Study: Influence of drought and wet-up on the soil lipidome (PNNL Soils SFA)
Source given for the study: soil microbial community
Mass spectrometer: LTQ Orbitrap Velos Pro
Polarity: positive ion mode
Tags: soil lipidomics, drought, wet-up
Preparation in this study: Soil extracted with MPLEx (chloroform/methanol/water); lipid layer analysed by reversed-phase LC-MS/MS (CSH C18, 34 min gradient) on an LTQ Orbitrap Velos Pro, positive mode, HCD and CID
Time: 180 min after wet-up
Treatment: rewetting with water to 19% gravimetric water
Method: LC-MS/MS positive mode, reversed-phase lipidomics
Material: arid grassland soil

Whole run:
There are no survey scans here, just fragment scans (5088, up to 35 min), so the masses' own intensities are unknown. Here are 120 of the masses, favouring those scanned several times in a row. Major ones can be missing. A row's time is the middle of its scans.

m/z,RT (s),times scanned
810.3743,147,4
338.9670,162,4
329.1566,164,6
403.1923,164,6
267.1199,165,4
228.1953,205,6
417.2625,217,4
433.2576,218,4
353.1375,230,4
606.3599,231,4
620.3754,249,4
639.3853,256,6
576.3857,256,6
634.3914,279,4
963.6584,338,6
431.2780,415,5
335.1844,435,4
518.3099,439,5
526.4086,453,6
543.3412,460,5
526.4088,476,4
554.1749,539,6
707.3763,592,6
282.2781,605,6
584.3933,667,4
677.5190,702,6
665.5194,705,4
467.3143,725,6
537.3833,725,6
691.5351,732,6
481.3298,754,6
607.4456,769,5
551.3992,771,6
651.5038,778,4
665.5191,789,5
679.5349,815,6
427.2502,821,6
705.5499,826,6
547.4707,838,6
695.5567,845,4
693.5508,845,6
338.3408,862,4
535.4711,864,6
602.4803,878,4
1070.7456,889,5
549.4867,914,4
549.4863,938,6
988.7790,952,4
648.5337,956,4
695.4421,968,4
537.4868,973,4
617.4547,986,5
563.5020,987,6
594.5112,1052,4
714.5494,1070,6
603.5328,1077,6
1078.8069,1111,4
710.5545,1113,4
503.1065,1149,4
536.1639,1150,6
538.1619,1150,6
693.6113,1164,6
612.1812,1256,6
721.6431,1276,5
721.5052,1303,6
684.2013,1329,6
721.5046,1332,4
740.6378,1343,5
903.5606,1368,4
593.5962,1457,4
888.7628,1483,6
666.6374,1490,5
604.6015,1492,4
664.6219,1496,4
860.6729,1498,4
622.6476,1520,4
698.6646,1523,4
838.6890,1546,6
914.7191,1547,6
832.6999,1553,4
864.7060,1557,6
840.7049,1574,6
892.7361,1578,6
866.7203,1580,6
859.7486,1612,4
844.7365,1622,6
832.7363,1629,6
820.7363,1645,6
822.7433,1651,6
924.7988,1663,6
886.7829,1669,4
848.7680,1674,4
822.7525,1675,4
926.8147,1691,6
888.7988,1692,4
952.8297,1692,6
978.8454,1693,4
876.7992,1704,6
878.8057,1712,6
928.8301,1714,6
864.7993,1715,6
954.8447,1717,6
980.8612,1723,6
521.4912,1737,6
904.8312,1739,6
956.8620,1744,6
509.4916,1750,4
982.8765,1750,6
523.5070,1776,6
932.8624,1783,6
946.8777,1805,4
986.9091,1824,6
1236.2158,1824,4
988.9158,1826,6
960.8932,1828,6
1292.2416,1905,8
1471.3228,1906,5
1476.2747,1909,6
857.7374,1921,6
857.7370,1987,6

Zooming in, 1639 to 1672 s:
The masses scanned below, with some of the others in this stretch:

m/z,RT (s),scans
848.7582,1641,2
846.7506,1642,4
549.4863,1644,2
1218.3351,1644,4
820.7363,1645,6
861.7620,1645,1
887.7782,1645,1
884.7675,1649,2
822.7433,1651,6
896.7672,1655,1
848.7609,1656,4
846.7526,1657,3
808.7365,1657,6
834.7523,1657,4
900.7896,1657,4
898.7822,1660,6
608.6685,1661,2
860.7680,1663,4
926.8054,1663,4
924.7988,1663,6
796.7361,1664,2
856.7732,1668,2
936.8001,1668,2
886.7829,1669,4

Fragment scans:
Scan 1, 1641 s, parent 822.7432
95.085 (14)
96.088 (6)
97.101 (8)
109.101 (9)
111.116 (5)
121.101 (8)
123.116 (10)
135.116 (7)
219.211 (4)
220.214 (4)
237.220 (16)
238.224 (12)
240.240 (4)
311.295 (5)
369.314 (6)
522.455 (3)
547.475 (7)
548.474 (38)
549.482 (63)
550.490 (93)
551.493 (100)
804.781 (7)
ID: Low-mass fragments fit 135.116 C10H15+, 123.116 C9H15+, 121.101 C9H13+, 111.116 C8H15+, 109.101 C8H13+, 97.101 C7H13+, 95.085 C7H11+. Formula: undetermined. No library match.

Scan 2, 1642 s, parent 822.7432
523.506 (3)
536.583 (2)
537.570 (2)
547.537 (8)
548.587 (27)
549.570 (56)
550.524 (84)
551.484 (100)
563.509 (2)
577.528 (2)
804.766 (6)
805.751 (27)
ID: Ion formula probably C51H98NO6+. The selected precursor is its M+2 isotope peak.

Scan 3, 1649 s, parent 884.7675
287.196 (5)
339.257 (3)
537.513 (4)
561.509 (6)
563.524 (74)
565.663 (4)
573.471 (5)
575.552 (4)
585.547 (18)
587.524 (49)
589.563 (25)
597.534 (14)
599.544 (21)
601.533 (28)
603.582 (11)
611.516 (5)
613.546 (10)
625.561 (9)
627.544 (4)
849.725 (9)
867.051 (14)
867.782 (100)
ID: Ion formula probably C56H102NO6+.

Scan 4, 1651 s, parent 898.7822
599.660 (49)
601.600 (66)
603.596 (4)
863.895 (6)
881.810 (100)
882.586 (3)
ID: Composition C57H104NO6+; not identified further. A better scan would help confirm this.

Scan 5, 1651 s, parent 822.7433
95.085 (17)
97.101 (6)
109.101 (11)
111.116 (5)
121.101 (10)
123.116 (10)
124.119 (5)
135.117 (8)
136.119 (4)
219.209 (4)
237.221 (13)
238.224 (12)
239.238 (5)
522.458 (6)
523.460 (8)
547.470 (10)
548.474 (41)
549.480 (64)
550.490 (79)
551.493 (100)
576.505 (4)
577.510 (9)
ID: Ion formula probably C51H98NO6+. The selected precursor is its M+2 isotope peak.

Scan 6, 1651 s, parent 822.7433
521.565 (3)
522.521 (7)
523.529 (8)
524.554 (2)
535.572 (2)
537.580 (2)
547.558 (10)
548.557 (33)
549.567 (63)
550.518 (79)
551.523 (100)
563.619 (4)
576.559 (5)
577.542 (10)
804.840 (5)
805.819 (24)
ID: Composition C51H98NO6+; not identified further. The selected precursor is its M+2 isotope peak.

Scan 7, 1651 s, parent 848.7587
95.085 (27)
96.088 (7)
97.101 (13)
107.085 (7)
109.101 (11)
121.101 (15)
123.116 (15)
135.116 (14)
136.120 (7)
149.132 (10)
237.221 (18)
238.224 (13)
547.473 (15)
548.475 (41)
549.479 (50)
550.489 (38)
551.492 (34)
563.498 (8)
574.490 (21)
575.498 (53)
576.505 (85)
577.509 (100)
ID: Ion formula probably C53H100NO6+. The selected precursor is its M+2 isotope peak.

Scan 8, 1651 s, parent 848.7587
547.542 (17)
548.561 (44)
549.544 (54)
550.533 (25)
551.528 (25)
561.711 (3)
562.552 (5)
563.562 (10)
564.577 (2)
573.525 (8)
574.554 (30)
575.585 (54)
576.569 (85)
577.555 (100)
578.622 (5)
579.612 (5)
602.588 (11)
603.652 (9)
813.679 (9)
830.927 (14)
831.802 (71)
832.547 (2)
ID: Ion formula probably C53H100NO6+. The selected precursor is its M+2 isotope peak.

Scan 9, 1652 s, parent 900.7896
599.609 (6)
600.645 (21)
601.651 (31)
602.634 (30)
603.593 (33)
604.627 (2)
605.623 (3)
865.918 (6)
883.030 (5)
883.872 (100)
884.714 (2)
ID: Composition C57H104NO6+; not identified further. The selected precursor is its M+2 isotope peak.

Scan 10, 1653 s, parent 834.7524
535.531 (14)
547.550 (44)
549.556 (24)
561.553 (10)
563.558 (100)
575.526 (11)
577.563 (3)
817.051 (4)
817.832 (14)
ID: Ion formula probably C52H100NO6+. A better scan would help confirm this.

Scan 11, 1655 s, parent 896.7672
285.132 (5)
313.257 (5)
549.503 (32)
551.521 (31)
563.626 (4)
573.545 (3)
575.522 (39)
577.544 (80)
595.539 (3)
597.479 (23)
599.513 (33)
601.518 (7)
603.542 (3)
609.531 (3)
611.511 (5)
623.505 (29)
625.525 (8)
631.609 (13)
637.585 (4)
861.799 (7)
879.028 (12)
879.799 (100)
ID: Composition C57H102NO6+; not identified further.

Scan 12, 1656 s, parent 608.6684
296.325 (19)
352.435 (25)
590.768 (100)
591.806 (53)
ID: Ion formula probably C41H86NO+. A better scan would help confirm this.

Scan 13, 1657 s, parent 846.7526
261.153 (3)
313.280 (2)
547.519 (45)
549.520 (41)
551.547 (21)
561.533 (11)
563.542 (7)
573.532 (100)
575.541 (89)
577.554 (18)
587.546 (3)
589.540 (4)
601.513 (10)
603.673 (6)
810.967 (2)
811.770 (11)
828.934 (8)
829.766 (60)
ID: Ion formula probably C53H100NO6+. A better scan would help confirm this.

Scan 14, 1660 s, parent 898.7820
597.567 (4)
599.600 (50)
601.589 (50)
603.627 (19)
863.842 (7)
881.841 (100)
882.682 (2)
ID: Composition C57H104NO6+; not identified further. A better scan would help confirm this.

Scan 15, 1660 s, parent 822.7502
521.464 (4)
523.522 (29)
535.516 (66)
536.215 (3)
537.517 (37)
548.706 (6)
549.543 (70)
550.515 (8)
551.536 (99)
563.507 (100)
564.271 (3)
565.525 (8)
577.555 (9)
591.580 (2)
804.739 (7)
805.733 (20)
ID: Ion formula probably C51H100NO6+. A better scan would help confirm this.

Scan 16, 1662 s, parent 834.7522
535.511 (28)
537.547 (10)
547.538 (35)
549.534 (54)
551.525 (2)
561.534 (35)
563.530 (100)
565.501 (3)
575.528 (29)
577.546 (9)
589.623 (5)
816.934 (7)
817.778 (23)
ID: Composition C52H100NO6+; not identified further. A better scan would help confirm this.

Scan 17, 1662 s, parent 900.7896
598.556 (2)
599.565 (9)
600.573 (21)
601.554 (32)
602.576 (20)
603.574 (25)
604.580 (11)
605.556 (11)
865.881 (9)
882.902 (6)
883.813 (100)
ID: Ion formula probably C57H104NO6+. The selected precursor is its M+2 isotope peak.

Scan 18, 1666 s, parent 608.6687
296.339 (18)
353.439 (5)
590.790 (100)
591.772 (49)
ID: Likely inorganic or metal-containing ion. A better scan would help confirm this.

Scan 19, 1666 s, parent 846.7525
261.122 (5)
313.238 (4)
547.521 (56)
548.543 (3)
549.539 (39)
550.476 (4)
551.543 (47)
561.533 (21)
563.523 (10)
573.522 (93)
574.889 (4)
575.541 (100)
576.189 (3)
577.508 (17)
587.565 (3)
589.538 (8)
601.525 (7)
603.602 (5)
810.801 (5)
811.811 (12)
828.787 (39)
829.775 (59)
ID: Ion formula probably C53H100NO6+.

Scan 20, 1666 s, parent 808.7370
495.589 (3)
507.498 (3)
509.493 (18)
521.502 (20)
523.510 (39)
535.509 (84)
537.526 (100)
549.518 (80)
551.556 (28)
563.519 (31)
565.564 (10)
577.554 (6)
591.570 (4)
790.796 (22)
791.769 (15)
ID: Ion formula probably C50H98NO6+. A better scan would help confirm this.

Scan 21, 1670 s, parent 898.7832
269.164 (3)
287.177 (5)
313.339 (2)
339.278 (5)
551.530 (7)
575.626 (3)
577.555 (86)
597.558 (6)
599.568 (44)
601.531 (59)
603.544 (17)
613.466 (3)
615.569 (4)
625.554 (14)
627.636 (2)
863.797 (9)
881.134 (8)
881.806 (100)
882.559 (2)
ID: Ion formula probably C57H104NO6+.

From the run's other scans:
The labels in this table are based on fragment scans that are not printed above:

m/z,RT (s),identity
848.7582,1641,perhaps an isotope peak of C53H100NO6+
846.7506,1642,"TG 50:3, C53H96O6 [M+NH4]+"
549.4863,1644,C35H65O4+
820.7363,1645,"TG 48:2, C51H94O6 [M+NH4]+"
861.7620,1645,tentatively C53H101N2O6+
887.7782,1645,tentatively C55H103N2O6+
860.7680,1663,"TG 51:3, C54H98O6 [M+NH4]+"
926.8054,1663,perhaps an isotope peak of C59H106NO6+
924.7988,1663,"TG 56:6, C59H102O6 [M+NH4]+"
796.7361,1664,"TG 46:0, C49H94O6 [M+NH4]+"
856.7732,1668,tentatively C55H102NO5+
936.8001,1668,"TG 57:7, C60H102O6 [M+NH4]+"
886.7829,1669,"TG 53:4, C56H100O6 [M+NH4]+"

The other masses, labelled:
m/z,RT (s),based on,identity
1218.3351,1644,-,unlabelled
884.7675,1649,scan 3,tentatively C56H102NO6+
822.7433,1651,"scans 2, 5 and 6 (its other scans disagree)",perhaps an isotope peak of C51H98NO6+
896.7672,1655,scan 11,probably C57H102NO6+
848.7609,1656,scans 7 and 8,perhaps an isotope peak of C53H100NO6+
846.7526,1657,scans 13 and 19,tentatively C53H100NO6+
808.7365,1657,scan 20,tentatively C50H98NO6+
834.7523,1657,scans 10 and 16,tentatively C52H100NO6+
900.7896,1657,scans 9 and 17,perhaps an isotope peak of C57H104NO6+
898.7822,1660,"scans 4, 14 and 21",probably C57H104NO6+
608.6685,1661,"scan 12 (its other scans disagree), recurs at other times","tentatively C41H86NO+ (perhaps background, or a peak's tail)"